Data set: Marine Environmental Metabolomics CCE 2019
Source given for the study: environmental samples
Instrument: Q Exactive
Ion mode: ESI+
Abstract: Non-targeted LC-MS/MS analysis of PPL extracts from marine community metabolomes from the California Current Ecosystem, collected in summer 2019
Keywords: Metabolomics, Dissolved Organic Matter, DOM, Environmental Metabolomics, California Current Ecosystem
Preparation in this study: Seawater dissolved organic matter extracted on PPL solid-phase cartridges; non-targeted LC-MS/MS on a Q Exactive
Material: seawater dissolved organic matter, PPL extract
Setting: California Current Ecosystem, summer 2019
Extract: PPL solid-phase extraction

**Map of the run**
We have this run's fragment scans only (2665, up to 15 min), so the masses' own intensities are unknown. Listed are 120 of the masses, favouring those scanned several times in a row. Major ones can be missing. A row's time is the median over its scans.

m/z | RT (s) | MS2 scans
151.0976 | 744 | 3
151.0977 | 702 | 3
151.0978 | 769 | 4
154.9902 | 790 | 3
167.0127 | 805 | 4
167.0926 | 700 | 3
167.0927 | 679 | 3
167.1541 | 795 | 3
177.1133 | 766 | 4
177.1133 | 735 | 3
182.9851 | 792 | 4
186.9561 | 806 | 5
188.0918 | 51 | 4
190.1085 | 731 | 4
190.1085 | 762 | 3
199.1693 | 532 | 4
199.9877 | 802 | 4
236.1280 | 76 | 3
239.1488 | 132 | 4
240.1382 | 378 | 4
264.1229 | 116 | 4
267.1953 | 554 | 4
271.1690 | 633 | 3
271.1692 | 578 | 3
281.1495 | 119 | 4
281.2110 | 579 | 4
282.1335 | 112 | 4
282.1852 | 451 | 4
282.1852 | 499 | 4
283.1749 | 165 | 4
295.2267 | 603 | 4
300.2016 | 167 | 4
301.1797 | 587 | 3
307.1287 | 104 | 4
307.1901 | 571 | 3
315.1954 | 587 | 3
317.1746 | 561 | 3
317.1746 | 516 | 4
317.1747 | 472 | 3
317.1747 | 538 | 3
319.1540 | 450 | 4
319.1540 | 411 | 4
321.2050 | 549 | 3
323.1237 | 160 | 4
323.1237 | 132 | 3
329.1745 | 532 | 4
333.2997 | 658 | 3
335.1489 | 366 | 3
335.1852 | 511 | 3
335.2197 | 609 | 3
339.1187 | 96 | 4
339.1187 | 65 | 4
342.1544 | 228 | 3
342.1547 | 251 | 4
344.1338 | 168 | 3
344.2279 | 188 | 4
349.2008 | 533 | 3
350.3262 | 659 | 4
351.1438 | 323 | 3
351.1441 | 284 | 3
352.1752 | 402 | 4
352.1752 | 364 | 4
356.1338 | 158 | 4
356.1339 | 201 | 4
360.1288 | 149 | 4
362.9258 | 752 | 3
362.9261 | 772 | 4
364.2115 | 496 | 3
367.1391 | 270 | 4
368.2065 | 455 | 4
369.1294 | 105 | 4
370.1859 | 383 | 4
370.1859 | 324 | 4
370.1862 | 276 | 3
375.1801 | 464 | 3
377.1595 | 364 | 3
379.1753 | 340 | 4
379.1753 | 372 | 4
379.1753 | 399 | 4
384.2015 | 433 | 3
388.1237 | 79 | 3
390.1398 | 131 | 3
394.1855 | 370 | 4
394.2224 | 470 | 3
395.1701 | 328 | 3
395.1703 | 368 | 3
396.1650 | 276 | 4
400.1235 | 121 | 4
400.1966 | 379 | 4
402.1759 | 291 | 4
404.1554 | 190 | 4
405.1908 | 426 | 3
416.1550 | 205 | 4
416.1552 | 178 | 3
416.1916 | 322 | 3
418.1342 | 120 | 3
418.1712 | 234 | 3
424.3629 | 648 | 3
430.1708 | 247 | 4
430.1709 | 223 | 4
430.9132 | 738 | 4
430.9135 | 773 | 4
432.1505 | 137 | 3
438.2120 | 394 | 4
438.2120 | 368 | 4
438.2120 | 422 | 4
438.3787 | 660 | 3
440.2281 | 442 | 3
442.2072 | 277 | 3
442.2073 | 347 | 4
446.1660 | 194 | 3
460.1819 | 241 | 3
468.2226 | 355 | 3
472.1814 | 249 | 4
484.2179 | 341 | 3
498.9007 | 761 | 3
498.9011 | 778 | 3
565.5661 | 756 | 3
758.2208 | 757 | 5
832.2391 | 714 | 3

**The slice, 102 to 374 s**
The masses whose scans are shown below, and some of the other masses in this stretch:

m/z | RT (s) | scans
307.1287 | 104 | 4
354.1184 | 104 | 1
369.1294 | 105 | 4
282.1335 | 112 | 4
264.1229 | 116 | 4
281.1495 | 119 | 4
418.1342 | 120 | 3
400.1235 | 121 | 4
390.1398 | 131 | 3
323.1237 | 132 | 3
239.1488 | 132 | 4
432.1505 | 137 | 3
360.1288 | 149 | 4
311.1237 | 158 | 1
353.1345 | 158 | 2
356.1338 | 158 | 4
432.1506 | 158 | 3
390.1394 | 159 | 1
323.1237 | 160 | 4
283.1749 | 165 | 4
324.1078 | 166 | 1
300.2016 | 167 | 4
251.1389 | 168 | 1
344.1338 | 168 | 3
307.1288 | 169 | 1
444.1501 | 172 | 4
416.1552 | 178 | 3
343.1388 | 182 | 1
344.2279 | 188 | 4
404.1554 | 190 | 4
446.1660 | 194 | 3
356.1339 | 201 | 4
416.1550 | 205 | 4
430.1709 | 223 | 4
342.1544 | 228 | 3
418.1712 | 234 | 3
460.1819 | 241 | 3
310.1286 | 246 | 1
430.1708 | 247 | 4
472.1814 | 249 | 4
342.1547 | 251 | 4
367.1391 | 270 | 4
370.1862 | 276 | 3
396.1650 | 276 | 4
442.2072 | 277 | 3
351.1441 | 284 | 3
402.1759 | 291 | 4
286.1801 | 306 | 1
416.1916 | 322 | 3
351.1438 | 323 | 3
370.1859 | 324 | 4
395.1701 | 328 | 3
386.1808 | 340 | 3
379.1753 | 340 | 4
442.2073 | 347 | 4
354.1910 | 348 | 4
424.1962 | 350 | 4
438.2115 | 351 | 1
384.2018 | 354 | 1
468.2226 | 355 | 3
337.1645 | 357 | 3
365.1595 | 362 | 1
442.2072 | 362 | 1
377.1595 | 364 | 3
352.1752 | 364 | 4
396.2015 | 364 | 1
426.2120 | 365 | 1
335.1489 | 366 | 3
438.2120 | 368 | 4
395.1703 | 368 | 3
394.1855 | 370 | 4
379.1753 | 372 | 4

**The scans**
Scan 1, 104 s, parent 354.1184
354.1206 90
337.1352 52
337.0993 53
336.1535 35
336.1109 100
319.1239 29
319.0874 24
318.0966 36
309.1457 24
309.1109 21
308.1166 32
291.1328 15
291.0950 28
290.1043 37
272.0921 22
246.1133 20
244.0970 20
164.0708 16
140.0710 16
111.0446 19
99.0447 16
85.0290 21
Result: Best ion formula, uncertain: C16H20NO8+.

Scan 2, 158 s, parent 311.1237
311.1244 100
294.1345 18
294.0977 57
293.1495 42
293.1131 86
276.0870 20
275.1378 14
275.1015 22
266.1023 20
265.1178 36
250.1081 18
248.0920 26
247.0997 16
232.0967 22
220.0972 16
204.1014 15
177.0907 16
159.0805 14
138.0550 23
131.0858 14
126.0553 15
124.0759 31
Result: Likely formula C14H18N2O6 ([M+H]+, ion C14H19N2O6+). (p = 0.74).
Peak assignments:
- 124.0759 C7H10NO+
- 126.0553 C6H8NO2+
- 131.0858 C10H11+
- 138.0550 C7H8NO2+
- 159.0805 C11H11O+
- 177.0907 C11H13O2+
- 220.0972 C12H14NO3+ loss of C2H5NO3
- 232.0967 C13H14NO3+ loss of CH5NO3
- 248.0920 C13H14NO4+ loss of CH5NO2
- 250.1081 C13H16NO4+ loss of CH3NO2
- 266.1023 C13H16NO5+ loss of CH3NO
- 276.0870 C14H14NO5+ loss of H2O + NH3
- 294.0977 C14H16NO6+ loss of NH3
- 311.1244 precursor

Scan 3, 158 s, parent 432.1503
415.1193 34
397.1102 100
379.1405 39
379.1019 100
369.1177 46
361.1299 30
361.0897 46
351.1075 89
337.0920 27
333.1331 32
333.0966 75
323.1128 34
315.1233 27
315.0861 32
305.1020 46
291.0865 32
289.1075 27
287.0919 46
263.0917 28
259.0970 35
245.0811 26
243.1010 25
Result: Likely formula C18H22O11 ([M+NH4]+, ion C18H26NO11+).

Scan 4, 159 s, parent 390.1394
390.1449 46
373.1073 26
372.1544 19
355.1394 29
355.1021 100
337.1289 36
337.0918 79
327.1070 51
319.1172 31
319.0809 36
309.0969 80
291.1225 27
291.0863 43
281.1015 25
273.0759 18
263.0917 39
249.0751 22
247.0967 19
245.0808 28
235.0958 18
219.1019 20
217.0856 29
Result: Likely formula C16H20O10 ([M+NH4]+, ion C16H24NO10+).

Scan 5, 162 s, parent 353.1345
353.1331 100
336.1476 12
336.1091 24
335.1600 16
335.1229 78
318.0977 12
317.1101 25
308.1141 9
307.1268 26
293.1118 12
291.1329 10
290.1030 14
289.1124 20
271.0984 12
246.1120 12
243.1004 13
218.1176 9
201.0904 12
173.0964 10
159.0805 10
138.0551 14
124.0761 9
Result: Mass differences fit NH3 to 336.1091, H2O + NH3 to 318.0977, CH3NO to 308.1141. Low-mass fragments fit 138.0551 C7H8NO2+, 124.0761 C7H10NO+. No formula scored well. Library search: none.

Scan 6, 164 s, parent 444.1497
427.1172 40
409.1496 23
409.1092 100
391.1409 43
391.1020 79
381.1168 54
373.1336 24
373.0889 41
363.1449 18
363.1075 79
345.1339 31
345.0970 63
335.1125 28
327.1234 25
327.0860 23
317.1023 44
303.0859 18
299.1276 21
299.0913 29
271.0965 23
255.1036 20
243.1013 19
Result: Likely formula C19H22O11 ([M+NH4]+, ion C19H26NO11+).

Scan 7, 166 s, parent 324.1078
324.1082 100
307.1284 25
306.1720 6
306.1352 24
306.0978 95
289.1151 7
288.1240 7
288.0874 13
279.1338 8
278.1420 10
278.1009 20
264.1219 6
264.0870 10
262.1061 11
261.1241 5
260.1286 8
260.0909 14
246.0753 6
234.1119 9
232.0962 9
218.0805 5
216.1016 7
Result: Best ion formula, uncertain: C15H18NO7+. A better scan would help confirm this. (p = 0.89).
Peak assignments:
- 260.0909 C11H16O7+•
- 264.0870 C13H14NO5+ loss of C2H4O2
- 288.0874 C15H14NO5+ loss of 2 H2O
- 306.0978 C15H16NO6+ loss of H2O
- 324.1082 precursor

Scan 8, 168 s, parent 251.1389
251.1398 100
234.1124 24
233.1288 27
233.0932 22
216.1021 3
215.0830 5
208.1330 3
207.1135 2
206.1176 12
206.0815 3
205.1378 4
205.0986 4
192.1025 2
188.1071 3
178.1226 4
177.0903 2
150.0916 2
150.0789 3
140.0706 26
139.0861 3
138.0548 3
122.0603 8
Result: Likely formula C13H18N2O3 ([M+H]+, ion C13H19N2O3+). (p = 0.88).
Candidates for C13H18N2O3 [M+H]+, with the chance of each:
- 0.14 Cladosin C (major tautomer), CC(C)=C1NC(=O)C(C(=N)C=CCC(C)O)=C1O
- 0.86 something else
Peak assignments:
- 122.0603 C7H8NO+
- 138.0548 C7H8NO2+
- 139.0861 C7H11N2O+
- 140.0706 C7H10NO2+
- 150.0916 C9H12NO+
- 178.1226 C11H16NO+ loss of C2H3NO2
- 188.1071 C12H14NO+ loss of CH5NO2
- 192.1025 C11H14NO2+ loss of C2H5NO
- 205.0986 C11H13N2O2+ loss of C2H6O
- 206.0815 C11H12NO3+ loss of C2H7N
- 206.1176 C12H16NO2+ loss of CH3NO
- 207.1135 C11H15N2O2+ loss of C2H4O
- 208.1330 C12H18NO2+ loss of HNCO
- 216.1021 C13H14NO2+ loss of H2O + NH3
- 233.1288 C13H17N2O2+ loss of H2O
- 234.1124 C13H16NO3+ loss of NH3
- 251.1398 precursor

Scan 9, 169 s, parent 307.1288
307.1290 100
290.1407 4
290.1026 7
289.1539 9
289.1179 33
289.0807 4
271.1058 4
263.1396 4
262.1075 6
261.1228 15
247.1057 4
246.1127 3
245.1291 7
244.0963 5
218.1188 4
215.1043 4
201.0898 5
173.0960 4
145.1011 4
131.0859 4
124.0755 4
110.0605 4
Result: Ion formula C15H19N2O5+; adduct and structure open. A better scan would help confirm this.

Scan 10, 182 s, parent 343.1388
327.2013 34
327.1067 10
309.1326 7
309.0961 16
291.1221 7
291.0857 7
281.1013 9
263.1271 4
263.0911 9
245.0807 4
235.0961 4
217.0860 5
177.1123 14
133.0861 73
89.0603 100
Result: Low-mass fragments fit 89.0603 C4H9O2+. No formula scored well. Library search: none.

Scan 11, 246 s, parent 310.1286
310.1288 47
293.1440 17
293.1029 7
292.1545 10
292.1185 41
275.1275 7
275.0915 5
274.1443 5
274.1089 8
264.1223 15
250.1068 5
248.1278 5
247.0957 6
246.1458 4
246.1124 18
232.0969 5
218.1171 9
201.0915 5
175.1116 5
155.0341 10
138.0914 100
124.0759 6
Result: Likely formula C15H19NO6 ([M+H]+, ion C15H20NO6+). (p = 0.89).
Peak assignments:
- 124.0759 C7H10NO+
- 138.0914 C8H12NO+
- 155.0341 C7H7O4+
- 175.1116 C12H15O+
- 201.0915 C13H13O2+
- 232.0969 C13H14NO3+ loss of C2H6O3
- 246.1124 C14H16NO3+ loss of CH2O2 + H2O
- 274.1089 C15H16NO4+ loss of 2 H2O
- 275.0915 C15H15O5+ loss of H2O + NH3
- 292.1185 C15H18NO5+ loss of H2O
- 293.1029 C15H17O6+ loss of NH3
- 310.1288 precursor

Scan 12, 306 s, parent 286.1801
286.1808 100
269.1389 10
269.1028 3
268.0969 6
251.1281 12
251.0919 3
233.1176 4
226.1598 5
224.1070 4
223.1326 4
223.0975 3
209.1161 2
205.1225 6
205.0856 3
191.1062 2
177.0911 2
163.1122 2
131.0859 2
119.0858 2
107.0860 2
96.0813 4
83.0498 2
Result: Best ion formula, uncertain: C18H24NO2+.

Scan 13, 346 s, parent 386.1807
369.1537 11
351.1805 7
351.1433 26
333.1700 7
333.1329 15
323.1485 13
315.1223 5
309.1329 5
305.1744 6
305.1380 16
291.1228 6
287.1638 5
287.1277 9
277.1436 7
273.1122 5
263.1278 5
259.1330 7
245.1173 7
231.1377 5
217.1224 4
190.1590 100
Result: Ion formula C18H28NO8+; adduct and structure open. (p = 0.99).
Peak assignments:
- 190.1590 C13H20N+
- 217.1224 C14H17O2+
- 245.1173 C15H17O3+
- 259.1330 C16H19O3+
- 263.1278 C15H19O4+
- 273.1122 C16H17O4+
- 277.1436 C16H21O4+
- 287.1277 C17H19O4+
- 291.1228 C16H19O5+

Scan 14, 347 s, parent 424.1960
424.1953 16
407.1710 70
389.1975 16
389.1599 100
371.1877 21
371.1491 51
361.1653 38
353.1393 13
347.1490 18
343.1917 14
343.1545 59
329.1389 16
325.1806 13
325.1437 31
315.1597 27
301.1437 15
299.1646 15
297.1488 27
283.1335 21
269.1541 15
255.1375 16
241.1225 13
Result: Likely formula C21H26O8 ([M+NH4]+, ion C21H30NO8+). (p = 0.96).
Peak assignments:
- 241.1225 C16H17O2+
- 269.1541 C18H21O2+
- 283.1335 C18H19O3+
- 297.1488 C19H21O3+
- 299.1646 C19H23O3+
- 301.1437 C18H21O4+
- 315.1597 C19H23O4+
- 325.1437 C20H21O4+
- 329.1389 C19H21O5+
- 343.1545 C20H23O5+
- 347.1490 C19H23O6+ loss of C2H7NO2
- 353.1393 C21H21O5+
- 361.1653 C20H25O6+ loss of CH5NO2
- 371.1491 C21H23O6+ loss of 2 H2O + NH3
- 389.1599 C21H25O7+ loss of H2O + NH3
- 407.1710 C21H27O8+ loss of NH3
- 424.1953 precursor

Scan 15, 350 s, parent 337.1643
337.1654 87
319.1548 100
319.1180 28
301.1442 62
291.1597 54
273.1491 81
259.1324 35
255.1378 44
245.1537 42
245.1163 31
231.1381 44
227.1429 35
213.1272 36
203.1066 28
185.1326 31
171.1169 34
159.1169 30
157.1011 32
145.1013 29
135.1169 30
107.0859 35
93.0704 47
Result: Likely formula C18H24O6 ([M+H]+, ion C18H25O6+). (p = 0.95).
Peak assignments:
- 93.0704 C7H9+
- 107.0859 C8H11+
- 135.1169 C10H15+
- 159.1169 C12H15+
- 171.1169 C13H15+
- 185.1326 C14H17+
- 203.1066 C13H15O2+
- 213.1272 C15H17O+
- 227.1429 C16H19O+
- 231.1381 C15H19O2+
- 245.1537 C16H21O2+ loss of C2H4O4
- 273.1491 C17H21O3+ loss of CH2O2 + H2O
- 291.1597 C17H23O4+ loss of CH2O2
- 301.1442 C18H21O4+ loss of 2 H2O
- 319.1548 C18H23O5+ loss of H2O
- 337.1654 precursor

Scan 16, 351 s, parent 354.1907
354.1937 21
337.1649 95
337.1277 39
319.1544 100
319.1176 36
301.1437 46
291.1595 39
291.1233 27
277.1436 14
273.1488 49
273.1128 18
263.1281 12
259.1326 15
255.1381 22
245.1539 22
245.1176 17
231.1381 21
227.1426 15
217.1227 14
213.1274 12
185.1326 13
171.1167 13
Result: Likely formula C18H24O6 ([M+NH4]+, ion C18H28NO6+). (p = 0.98).
Peak assignments:
- 171.1167 C13H15+
- 185.1326 C14H17+
- 213.1274 C15H17O+
- 217.1227 C14H17O2+
- 231.1381 C15H19O2+
- 245.1176 C15H17O3+
- 245.1539 C16H21O2+
- 255.1381 C17H19O2+
- 263.1281 C15H19O4+ loss of C3H9NO2
- 273.1128 C16H17O4+
- 273.1488 C17H21O3+
- 277.1436 C16H21O4+ loss of C2H7NO2
- 291.1233 C16H19O5+
- 291.1595 C17H23O4+ loss of CH5NO2
- 301.1437 C18H21O4+ loss of 2 H2O + NH3
- 319.1544 C18H23O5+ loss of H2O + NH3
- 337.1649 C18H25O6+ loss of NH3
- 354.1937 precursor

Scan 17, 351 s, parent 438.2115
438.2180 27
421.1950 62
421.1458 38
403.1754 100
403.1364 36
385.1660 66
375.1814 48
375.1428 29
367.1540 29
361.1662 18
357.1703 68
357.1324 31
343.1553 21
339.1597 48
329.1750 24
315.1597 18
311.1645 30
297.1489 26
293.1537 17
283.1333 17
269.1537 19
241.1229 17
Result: Likely formula C22H28O8 ([M+NH4]+, ion C22H32NO8+). (p = 0.95).
Peak assignments:
- 241.1229 C16H17O2+
- 269.1537 C18H21O2+
- 293.1537 C20H21O2+
- 297.1489 C19H21O3+
- 311.1645 C20H23O3+
- 315.1597 C19H23O4+
- 329.1750 C20H25O4+
- 339.1597 C21H23O4+
- 343.1553 C20H23O5+
- 357.1703 C21H25O5+
- 361.1662 C20H25O6+ loss of C2H7NO2
- 367.1540 C22H23O5+
- 375.1814 C21H27O6+ loss of CH5NO2
- 385.1660 C22H25O6+ loss of 2 H2O + NH3
- 403.1754 C22H27O7+ loss of H2O + NH3
- 438.2180 precursor

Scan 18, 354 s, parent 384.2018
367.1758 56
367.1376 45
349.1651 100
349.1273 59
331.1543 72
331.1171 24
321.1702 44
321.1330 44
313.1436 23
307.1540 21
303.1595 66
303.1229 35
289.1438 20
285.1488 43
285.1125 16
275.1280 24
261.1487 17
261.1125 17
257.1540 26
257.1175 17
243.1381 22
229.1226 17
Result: Likely formula C19H26O7 ([M+NH4]+, ion C19H30NO7+). (p = 0.98).
Peak assignments:
- 243.1381 C16H19O2+
- 257.1175 C16H17O3+
- 257.1540 C17H21O2+
- 261.1487 C16H21O3+
- 275.1280 C16H19O4+
- 285.1125 C17H17O4+
- 285.1488 C18H21O3+
- 289.1438 C17H21O4+
- 303.1229 C17H19O5+
- 303.1595 C18H23O4+
- 307.1540 C17H23O5+ loss of C2H7NO2
- 313.1436 C19H21O4+
- 321.1702 C18H25O5+ loss of CH5NO2
- 331.1543 C19H23O5+ loss of 2 H2O + NH3
- 349.1651 C19H25O6+ loss of H2O + NH3
- 367.1758 C19H27O7+ loss of NH3

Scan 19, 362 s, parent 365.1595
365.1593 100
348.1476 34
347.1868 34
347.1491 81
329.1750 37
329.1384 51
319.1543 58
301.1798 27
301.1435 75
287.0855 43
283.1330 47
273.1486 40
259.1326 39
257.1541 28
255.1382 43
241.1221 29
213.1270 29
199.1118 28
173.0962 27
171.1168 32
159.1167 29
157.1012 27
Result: Ion formula C19H25O7+; adduct and structure open. (p = 1.00).
Peak assignments:
- 159.1167 C12H15+
- 171.1168 C13H15+
- 199.1118 C14H15O+
- 255.1382 C17H19O2+
- 257.1541 C17H21O2+
- 273.1486 C17H21O3+ loss of C2H4O4
- 283.1330 C18H19O3+
- 301.1435 C18H21O4+ loss of CH2O2 + H2O
- 319.1543 C18H23O5+ loss of CH2O2
- 329.1384 C19H21O5+ loss of 2 H2O
- 347.1491 C19H23O6+ loss of H2O
- 365.1593 precursor

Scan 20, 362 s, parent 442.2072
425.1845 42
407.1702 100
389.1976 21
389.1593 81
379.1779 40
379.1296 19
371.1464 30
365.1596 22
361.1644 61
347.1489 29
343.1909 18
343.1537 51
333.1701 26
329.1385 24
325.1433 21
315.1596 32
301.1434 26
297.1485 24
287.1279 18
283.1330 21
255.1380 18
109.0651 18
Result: Likely formula C21H28O9 ([M+NH4]+, ion C21H32NO9+). (p = 0.95).
Peak assignments:
- 109.0651 C7H9O+
- 283.1330 C18H19O3+
- 297.1485 C19H21O3+
- 301.1434 C18H21O4+
- 315.1596 C19H23O4+
- 329.1385 C19H21O5+
- 333.1701 C19H25O5+
- 347.1489 C19H23O6+
- 365.1596 C19H25O7+ loss of C2H7NO2
- 379.1779 C20H27O7+ loss of CH5NO2
- 407.1702 C21H27O8+ loss of H2O + NH3

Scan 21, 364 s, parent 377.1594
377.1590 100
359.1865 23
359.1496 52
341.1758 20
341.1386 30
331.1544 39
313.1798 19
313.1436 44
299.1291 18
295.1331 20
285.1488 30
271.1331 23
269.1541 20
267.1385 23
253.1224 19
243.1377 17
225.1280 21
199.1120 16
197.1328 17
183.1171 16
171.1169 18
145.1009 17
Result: Ion formula C20H25O7+; adduct and structure open. (p = 1.00).
Peak assignments:
- 171.1169 C13H15+
- 183.1171 C14H15+
- 197.1328 C15H17+
- 199.1120 C14H15O+
- 225.1280 C16H17O+
- 253.1224 C17H17O2+
- 267.1385 C18H19O2+
- 269.1541 C18H21O2+
- 271.1331 C17H19O3+
- 285.1488 C18H21O3+ loss of C2H4O4
- 295.1331 C19H19O3+
- 299.1291 C18H19O4+ loss of C2H6O3
- 313.1436 C19H21O4+ loss of CH2O2 + H2O
- 331.1544 C19H23O5+ loss of CH2O2
- 341.1386 C20H21O5+ loss of 2 H2O
- 359.1496 C20H23O6+ loss of H2O
- 377.1590 precursor

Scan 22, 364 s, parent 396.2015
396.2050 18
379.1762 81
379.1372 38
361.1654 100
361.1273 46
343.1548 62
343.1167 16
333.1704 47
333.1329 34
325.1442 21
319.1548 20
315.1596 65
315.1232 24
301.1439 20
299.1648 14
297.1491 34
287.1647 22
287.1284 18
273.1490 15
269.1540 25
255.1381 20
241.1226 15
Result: Likely formula C20H26O7 ([M+NH4]+, ion C20H30NO7+). (p = 0.98).
Peak assignments:
- 255.1381 C17H19O2+
- 269.1540 C18H21O2+
- 273.1490 C17H21O3+
- 287.1284 C17H19O4+
- 287.1647 C18H23O3+
- 297.1491 C19H21O3+
- 299.1648 C19H23O3+
- 301.1439 C18H21O4+
- 315.1232 C18H19O5+
- 315.1596 C19H23O4+
- 319.1548 C18H23O5+ loss of C2H7NO2
- 325.1442 C20H21O4+
- 333.1704 C19H25O5+ loss of CH5NO2
- 343.1548 C20H23O5+ loss of 2 H2O + NH3
- 361.1654 C20H25O6+ loss of H2O + NH3
- 379.1762 C20H27O7+ loss of NH3
- 396.2050 precursor

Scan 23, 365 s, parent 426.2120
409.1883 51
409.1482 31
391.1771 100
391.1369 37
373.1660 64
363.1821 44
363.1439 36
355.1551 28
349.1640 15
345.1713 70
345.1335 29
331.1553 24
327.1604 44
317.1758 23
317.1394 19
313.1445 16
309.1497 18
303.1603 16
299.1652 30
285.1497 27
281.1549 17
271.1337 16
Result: Likely formula C21H28O8 ([M+NH4]+, ion C21H32NO8+). (p = 0.97).
Peak assignments:
- 281.1549 C19H21O2+
- 285.1497 C18H21O3+
- 299.1652 C19H23O3+
- 303.1603 C18H23O4+
- 309.1497 C20H21O3+
- 313.1445 C19H21O4+
- 317.1394 C18H21O5+
- 317.1758 C19H25O4+
- 327.1604 C20H23O4+
- 331.1553 C19H23O5+
- 345.1335 C19H21O6+
- 345.1713 C20H25O5+
- 355.1551 C21H23O5+
- 363.1439 C19H23O7+
- 363.1821 C20H27O6+ loss of CH5NO2
- 373.1660 C21H25O6+ loss of 2 H2O + NH3
- 391.1771 C21H27O7+ loss of H2O + NH3
- 409.1883 C21H29O8+ loss of NH3

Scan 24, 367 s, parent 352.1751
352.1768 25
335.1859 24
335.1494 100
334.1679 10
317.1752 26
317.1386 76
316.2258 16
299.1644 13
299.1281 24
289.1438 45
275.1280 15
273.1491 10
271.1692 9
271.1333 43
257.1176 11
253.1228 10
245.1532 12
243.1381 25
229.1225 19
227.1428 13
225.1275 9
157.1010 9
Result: Likely formula C18H22O6 ([M+NH4]+, ion C18H26NO6+). (p = 0.99).
Peak assignments:
- 225.1275 C16H17O+
- 229.1225 C15H17O2+
- 243.1381 C16H19O2+
- 253.1228 C17H17O2+
- 257.1176 C16H17O3+
- 271.1333 C17H19O3+
- 273.1491 C17H21O3+ loss of CH5NO3
- 275.1280 C16H19O4+ loss of C2H7NO2
- 289.1438 C17H21O4+ loss of CH5NO2
- 299.1281 C18H19O4+ loss of 2 H2O + NH3
- 317.1386 C18H21O5+ loss of H2O + NH3
- 335.1494 C18H23O6+ loss of NH3
- 352.1768 precursor

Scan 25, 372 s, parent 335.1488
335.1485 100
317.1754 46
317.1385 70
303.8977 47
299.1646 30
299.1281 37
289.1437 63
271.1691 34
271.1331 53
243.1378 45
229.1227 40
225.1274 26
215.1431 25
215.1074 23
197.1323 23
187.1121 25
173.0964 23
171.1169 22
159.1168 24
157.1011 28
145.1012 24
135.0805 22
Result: Elutes with scan 24, and the two masses fit one molecule, C18H22O6, as [M+NH4]+ there and [M+H]+ here. That would make the ion C18H23O6+.
Peak assignments:
- 135.0805 C9H11O+
- 159.1168 C12H15+
- 171.1169 C13H15+
- 187.1121 C13H15O+
- 197.1323 C15H17+
- 215.1074 C14H15O2+
- 215.1431 C15H19O+
- 225.1274 C16H17O+
- 229.1227 C15H17O2+
- 271.1331 C17H19O3+ loss of CH2O2 + H2O
- 289.1437 C17H21O4+ loss of CH2O2
- 299.1281 C18H19O4+ loss of 2 H2O
- 317.1385 C18H21O5+ loss of H2O
- 335.1485 precursor

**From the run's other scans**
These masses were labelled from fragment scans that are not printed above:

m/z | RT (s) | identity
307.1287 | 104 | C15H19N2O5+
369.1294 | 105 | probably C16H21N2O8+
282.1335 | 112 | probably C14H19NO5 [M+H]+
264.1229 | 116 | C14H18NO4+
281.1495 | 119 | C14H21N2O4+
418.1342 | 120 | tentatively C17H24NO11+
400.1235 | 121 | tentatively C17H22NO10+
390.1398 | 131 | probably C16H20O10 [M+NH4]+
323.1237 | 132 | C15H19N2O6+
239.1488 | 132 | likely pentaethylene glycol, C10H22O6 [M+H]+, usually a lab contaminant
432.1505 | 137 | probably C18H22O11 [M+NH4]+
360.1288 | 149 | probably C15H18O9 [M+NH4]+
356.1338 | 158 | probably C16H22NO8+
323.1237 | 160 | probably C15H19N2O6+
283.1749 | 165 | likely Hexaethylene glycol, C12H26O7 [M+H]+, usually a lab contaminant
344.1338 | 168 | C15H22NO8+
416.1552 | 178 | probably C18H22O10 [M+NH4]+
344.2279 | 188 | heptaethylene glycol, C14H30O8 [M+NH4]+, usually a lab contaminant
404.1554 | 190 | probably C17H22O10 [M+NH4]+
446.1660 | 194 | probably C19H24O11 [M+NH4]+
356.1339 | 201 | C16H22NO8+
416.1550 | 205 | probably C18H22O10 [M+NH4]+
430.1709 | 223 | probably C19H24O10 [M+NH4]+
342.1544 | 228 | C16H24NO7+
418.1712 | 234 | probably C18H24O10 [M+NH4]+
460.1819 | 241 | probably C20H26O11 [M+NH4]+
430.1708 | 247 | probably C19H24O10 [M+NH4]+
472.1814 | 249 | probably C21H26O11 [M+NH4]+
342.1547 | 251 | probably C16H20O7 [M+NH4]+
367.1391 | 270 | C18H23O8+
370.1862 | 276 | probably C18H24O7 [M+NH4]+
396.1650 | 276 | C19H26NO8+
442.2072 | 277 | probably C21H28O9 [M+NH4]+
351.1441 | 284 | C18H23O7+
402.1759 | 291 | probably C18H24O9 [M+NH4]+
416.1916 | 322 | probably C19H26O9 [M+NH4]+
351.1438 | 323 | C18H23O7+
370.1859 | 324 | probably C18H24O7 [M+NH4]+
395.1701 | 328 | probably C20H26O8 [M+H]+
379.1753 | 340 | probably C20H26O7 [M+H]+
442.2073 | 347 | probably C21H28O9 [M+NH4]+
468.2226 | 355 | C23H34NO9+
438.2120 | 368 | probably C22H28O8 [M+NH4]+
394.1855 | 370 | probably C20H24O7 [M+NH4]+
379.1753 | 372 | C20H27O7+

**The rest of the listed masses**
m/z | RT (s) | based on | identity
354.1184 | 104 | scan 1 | tentatively C16H20NO8+
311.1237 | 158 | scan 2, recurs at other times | probably C14H18N2O6 [M+H]+ (perhaps background, or a peak's tail)
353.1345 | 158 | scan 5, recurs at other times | unassigned (perhaps background, or a peak's tail)
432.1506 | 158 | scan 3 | probably C18H22O11 [M+NH4]+
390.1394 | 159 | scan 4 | probably C16H20O10 [M+NH4]+
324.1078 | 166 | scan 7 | tentatively C15H18NO7+
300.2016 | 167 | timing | probably [M+NH4]+ of the molecule that gives 283.1749 (likely Hexaethylene glycol), usually a lab contaminant
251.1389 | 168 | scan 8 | probably C13H18N2O3 [M+H]+
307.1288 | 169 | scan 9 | probably C15H19N2O5+
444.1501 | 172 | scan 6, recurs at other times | probably C19H22O11 [M+NH4]+ (perhaps background, or a peak's tail)
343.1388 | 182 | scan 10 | unassigned
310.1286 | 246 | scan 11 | probably C15H19NO6 [M+H]+
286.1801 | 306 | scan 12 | tentatively C18H24NO2+
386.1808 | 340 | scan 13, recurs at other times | C18H28NO8+ (perhaps background, or a peak's tail)
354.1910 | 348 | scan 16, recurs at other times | probably C18H24O6 [M+NH4]+ (perhaps background, or a peak's tail)
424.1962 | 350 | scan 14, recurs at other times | probably C21H26O8 [M+NH4]+ (perhaps background, or a peak's tail)
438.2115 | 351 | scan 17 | probably C22H28O8 [M+NH4]+
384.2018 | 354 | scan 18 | probably C19H26O7 [M+NH4]+
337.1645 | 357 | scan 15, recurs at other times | probably C18H24O6 [M+H]+ (perhaps background, or a peak's tail)
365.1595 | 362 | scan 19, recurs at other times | C19H25O7+ (perhaps background, or a peak's tail)
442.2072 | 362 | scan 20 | probably C21H28O9 [M+NH4]+
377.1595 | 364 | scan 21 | C20H25O7+
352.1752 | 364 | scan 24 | probably C18H22O6 [M+NH4]+
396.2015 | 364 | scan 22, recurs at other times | probably C20H26O7 [M+NH4]+ (perhaps background, or a peak's tail)
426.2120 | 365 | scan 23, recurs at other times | probably C21H28O8 [M+NH4]+ (perhaps background, or a peak's tail)
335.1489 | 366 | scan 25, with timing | probably [M+H]+ of the molecule that gives 352.1752 (C18H22O6)
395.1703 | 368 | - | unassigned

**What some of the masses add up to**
- At 165 s, 2 masses probably come from one molecule, likely Hexaethylene glycol (C12H26O7), usually a lab contaminant: 283.1749 [M+H]+ and 300.2016 [M+NH4]+.
- At 364 s, 2 masses probably come from one molecule, C18H22O6: 352.1752 [M+NH4]+ and 335.1489 [M+H]+.